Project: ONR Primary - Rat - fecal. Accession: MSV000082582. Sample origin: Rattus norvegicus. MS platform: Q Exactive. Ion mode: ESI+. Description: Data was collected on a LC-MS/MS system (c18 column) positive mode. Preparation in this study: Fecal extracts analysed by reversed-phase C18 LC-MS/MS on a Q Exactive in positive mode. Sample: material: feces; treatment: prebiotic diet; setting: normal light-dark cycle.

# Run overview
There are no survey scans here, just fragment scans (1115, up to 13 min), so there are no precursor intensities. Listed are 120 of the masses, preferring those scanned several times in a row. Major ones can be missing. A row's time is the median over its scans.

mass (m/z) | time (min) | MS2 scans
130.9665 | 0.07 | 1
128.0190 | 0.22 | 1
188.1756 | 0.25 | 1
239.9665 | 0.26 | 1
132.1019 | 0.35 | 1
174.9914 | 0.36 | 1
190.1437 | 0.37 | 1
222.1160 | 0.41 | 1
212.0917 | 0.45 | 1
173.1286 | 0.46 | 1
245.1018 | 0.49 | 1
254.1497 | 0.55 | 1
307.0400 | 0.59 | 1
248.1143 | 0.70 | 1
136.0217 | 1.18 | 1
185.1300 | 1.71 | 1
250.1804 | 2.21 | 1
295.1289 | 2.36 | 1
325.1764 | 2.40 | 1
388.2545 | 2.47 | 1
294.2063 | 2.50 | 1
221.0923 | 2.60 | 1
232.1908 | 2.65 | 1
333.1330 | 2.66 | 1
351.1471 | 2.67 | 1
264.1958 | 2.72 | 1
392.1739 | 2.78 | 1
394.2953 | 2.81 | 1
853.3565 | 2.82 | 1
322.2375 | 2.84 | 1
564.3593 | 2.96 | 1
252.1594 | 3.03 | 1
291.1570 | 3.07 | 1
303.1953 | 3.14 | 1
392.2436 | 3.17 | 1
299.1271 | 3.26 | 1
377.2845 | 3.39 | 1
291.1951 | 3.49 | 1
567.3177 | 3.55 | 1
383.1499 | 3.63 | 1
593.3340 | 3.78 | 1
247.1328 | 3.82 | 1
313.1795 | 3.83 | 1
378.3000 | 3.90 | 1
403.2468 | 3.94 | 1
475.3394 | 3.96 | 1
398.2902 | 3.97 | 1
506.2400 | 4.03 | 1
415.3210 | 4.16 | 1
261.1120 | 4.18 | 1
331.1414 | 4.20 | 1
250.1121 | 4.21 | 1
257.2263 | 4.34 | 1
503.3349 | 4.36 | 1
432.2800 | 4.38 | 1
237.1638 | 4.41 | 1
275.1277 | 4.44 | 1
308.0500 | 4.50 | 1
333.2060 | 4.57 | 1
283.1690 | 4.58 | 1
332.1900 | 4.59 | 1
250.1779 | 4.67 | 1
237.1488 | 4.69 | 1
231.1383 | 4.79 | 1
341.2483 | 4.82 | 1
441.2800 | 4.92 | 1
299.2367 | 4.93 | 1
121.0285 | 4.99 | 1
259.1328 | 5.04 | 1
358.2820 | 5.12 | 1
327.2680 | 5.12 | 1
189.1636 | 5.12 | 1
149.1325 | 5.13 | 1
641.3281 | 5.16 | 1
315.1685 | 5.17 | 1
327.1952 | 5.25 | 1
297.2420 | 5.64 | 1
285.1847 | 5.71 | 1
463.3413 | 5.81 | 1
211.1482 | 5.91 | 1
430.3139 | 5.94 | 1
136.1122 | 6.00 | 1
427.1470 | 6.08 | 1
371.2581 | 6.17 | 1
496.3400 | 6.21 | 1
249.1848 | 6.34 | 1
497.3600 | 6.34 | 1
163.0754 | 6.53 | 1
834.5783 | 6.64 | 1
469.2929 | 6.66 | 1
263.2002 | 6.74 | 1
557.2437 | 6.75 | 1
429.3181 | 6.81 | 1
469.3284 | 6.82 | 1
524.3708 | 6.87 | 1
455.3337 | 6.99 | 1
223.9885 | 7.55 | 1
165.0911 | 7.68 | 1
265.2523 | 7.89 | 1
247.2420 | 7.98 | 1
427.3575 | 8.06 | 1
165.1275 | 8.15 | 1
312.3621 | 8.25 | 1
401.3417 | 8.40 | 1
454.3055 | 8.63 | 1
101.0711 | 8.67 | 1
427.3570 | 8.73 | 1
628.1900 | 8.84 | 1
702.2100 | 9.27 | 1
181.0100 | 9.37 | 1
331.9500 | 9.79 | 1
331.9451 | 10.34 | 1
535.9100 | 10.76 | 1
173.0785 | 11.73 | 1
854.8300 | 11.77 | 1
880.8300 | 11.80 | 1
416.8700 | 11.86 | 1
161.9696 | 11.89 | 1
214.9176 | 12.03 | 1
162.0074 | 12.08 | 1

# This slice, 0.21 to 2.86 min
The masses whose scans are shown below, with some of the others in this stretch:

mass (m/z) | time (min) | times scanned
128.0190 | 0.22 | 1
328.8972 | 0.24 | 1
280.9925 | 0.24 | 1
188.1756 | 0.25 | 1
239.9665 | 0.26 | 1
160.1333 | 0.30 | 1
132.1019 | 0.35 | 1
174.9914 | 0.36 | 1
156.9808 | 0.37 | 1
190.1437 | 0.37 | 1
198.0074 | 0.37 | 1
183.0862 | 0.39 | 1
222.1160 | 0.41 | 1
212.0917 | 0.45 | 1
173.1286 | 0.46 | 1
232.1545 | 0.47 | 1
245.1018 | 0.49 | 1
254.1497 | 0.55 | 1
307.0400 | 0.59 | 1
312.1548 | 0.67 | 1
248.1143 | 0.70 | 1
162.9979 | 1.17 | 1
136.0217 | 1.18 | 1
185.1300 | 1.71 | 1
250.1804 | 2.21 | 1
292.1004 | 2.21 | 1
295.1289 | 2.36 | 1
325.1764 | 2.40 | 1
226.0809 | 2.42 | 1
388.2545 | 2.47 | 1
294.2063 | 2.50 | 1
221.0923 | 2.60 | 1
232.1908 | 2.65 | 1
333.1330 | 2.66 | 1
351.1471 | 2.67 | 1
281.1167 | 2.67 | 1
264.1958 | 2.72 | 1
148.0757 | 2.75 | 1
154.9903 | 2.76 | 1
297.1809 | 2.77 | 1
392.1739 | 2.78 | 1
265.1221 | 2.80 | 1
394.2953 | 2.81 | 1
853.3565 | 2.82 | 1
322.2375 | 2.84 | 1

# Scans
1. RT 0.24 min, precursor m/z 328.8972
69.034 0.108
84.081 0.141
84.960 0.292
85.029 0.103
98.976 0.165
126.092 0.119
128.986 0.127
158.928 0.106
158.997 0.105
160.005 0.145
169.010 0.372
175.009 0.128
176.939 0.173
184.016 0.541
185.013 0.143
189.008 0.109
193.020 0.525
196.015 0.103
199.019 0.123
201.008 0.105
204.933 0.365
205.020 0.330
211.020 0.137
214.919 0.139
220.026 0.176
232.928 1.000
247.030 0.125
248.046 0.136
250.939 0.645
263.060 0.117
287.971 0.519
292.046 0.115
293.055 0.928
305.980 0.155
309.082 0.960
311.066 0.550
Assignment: Reads as inorganic or metal-containing ion. This scan alone may not settle the call.

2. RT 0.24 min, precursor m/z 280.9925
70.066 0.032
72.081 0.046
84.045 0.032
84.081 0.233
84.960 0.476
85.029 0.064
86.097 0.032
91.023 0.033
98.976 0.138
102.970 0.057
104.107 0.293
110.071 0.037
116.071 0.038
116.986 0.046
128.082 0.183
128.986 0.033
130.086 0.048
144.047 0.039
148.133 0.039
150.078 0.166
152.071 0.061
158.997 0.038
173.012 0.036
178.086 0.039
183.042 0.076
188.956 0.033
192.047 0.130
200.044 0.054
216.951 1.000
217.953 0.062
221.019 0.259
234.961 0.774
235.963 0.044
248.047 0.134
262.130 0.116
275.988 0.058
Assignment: Reads as inorganic or metal-containing ion.

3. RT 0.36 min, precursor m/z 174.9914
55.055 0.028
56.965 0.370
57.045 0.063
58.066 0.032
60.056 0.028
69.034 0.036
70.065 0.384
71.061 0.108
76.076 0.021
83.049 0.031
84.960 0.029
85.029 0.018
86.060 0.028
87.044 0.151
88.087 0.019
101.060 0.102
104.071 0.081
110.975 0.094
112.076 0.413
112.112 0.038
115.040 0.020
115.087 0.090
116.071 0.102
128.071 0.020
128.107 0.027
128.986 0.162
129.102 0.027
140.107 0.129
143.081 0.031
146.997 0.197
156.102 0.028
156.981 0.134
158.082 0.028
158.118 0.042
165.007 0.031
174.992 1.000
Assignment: Precursor loses H2O to 156.981, CO to 146.997, CH2O2 to 128.986, CH2O2 + H2O to 110.975.

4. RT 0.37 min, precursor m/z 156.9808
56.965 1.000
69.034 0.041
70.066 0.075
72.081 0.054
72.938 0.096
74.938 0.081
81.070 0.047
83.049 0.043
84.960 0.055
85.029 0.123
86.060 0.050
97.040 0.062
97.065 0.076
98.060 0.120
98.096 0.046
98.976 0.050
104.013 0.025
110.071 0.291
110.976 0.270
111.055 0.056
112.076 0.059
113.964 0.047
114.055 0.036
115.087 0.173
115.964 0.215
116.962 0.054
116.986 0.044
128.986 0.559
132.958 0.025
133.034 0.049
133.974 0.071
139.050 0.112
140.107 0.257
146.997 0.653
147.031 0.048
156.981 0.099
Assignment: Precursor loses CO to 128.986, CH2O2 to 110.976.

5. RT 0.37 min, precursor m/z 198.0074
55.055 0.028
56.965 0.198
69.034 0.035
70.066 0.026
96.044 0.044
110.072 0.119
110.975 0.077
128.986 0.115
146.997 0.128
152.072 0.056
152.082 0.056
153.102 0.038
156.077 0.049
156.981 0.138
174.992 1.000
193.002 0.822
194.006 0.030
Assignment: Probably not a sample metabolite as such: calcium adduct ion, CaC6H8NO4+.

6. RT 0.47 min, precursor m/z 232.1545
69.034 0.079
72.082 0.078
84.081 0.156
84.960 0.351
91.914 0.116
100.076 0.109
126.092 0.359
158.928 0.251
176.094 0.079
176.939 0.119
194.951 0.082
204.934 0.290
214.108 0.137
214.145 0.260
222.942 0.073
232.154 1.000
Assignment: Ion formula probably C11H22NO4+.

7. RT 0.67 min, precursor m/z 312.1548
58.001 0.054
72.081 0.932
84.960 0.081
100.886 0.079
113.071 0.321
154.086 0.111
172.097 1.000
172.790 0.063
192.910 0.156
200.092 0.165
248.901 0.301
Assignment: C14H22N3O5+; most likely C14H21N3O5 as [M+H]+. No structure assigned.
Peaks: 200.092 C9H14NO4+ (C5H8N2O lost); 172.097 C8H14NO3+ (C6H8N2O2 lost); 154.086 C8H12NO2+ (C6H10N2O3 lost); 113.071 C5H9N2O+ (C9H13NO4 lost); 72.081 C4H10N+

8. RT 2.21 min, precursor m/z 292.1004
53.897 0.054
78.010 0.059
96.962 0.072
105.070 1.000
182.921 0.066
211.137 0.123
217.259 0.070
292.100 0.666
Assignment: Tentative formulas, best first: C15H18NO3S+, score 0.81. Top candidate: [M+H]+ of C15H17NO3S. Fragments with one fitting formula: 105.070 C8H9+.

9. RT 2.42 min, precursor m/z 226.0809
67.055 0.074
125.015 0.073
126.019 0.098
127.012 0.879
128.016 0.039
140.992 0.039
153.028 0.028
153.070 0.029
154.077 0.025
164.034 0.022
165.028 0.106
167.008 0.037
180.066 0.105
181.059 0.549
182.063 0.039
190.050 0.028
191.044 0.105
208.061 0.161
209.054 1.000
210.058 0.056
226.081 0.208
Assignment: Ion formula probably C12H15ClNO+. The selected precursor is its M+2 isotope peak.

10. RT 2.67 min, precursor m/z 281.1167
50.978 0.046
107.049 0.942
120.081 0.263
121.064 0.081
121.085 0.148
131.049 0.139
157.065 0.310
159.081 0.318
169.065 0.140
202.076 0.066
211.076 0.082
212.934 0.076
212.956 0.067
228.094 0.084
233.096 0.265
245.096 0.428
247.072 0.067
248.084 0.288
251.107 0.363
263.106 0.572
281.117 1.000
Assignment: Tentative formulas, best first: C18H17O3+, score 0.84; C10H21N2O5S+, score 0.15. Under C18H17O3+: fragment formulas: 263.106 C18H15O2+, 251.107 C17H15O2+, 245.096 C18H13O+, 233.096 C17H13O+, 211.076 C14H11O2+, 169.065 C12H9O+, 159.081 C11H11O+, 157.065 C11H9O+, 131.049 C9H7O+, 121.064 C8H9O+, 107.049 C7H7O+. Precursor loses H2O to 263.106, CH2O to 251.107, 2 H2O to 245.096.

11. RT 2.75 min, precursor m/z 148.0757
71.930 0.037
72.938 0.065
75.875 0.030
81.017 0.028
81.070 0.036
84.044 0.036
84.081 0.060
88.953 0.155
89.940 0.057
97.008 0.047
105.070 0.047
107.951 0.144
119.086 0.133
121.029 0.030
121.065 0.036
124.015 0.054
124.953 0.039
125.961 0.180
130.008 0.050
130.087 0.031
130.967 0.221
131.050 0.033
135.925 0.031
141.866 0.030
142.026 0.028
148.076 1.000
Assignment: Ion formula probably C9H10NO+.

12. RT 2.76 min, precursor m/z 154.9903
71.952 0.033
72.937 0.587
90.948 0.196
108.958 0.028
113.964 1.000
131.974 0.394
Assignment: Reads as inorganic or metal-containing ion.

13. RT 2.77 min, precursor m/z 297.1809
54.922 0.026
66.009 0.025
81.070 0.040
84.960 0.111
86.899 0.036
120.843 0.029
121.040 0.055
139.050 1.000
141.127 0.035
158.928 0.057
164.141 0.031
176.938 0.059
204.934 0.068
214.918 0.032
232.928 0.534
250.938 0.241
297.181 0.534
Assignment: Ion formula probably C15H25N2O4+. This ion alone may not settle the call.
Peaks: 297.181 precursor; 139.050 C6H7N2O2+ (C9H18O2 lost); 121.040 C6H5N2O+ (C9H20O3 lost); 81.070 C6H9+

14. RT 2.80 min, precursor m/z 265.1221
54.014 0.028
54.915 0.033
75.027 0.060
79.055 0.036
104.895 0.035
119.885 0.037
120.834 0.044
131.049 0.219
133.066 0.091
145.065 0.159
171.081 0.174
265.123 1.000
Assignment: Ion formula C18H17O2+; adduct and structure open. This scan alone may not settle the call.
Peaks: 265.123 precursor; 171.081 C12H11O+ (C6H6O lost); 145.065 C10H9O+ (C8H8O lost); 133.066 C9H9O+ (C9H8O lost); 131.049 C9H7O+ (C9H10O lost); 79.055 C6H7+ (C12H10O2 lost)

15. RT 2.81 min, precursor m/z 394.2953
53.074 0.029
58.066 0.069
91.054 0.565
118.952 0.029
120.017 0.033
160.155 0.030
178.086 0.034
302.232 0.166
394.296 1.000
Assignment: Ion formula probably C23H40NO4+.
Peaks: 394.296 precursor; 302.232 C16H32NO4+ (C7H8 lost); 178.086 C10H12NO2+; 91.054 C7H7+; 58.066 C3H8N+

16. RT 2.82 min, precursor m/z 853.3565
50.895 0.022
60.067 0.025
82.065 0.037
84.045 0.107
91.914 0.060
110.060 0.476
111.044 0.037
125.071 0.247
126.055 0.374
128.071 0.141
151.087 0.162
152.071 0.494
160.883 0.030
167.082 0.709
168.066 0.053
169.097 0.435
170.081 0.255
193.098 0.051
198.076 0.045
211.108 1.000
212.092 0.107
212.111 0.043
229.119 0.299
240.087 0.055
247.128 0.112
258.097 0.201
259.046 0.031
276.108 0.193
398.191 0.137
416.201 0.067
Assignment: Ion formula probably C35H57N4O20+.
Peaks: 416.201 C30H26NO+; 276.108 C11H18NO7+; 258.097 C11H16NO6+; 247.128 C10H19N2O5+; 240.087 C11H14NO5+; 229.119 C10H17N2O4+; 212.092 C10H14NO4+; 211.108 C10H15N2O3+; 198.076 C9H12NO4+; 193.098 C10H13N2O2+; 170.081 C8H12NO3+; 169.097 C8H13N2O2+; 168.066 C8H10NO3+; 167.082 C8H11N2O2+; 152.071 C8H10NO2+; 151.087 C8H11N2O+; 128.071 C6H10NO2+; 126.055 C6H8NO2+; 125.071 C6H9N2O+; 110.060 C6H8NO+; 84.045 C4H6NO+

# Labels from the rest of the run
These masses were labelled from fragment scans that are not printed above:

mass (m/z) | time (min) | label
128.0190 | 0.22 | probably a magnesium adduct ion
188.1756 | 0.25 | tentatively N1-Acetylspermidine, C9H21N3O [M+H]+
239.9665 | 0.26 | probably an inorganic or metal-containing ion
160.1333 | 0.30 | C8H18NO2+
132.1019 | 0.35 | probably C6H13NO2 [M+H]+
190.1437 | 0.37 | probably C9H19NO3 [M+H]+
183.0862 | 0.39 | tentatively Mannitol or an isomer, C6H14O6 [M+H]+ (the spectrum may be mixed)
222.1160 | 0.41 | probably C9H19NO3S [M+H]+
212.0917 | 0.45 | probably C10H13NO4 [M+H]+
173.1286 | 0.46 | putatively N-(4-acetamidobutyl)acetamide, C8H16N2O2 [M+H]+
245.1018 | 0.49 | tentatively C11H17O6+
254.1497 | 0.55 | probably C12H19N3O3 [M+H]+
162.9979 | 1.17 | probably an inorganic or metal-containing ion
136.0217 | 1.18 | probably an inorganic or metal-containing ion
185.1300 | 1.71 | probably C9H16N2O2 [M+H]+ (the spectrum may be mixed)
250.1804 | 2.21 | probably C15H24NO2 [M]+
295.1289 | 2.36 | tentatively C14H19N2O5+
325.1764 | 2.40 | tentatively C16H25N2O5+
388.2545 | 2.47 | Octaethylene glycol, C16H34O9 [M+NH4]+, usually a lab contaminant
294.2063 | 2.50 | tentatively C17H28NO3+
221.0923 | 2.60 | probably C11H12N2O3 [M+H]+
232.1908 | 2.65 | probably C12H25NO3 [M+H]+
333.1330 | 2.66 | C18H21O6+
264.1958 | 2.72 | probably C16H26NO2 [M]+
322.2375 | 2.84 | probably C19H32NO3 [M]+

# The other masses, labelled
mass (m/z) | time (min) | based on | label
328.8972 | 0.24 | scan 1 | probably an inorganic or metal-containing ion
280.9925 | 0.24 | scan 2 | probably an inorganic or metal-containing ion
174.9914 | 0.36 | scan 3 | no label
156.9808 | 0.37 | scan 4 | no label
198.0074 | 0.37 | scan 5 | probably a calcium adduct ion
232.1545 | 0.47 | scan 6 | tentatively C11H22NO4+
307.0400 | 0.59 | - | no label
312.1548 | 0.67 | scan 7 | probably C14H21N3O5 [M+H]+
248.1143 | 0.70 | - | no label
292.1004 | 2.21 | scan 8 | no label
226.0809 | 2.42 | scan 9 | perhaps an isotope peak of C12H15ClNO+
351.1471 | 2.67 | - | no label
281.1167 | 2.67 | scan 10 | no label
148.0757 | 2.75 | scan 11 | tentatively C9H10NO+
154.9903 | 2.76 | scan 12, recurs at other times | probably an inorganic or metal-containing ion (perhaps background, or a peak's tail)
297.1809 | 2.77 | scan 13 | tentatively C15H25N2O4+
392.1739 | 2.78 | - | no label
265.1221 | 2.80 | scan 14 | probably C18H17O2+
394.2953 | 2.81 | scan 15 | tentatively C23H40NO4+
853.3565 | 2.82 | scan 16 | tentatively C35H57N4O20+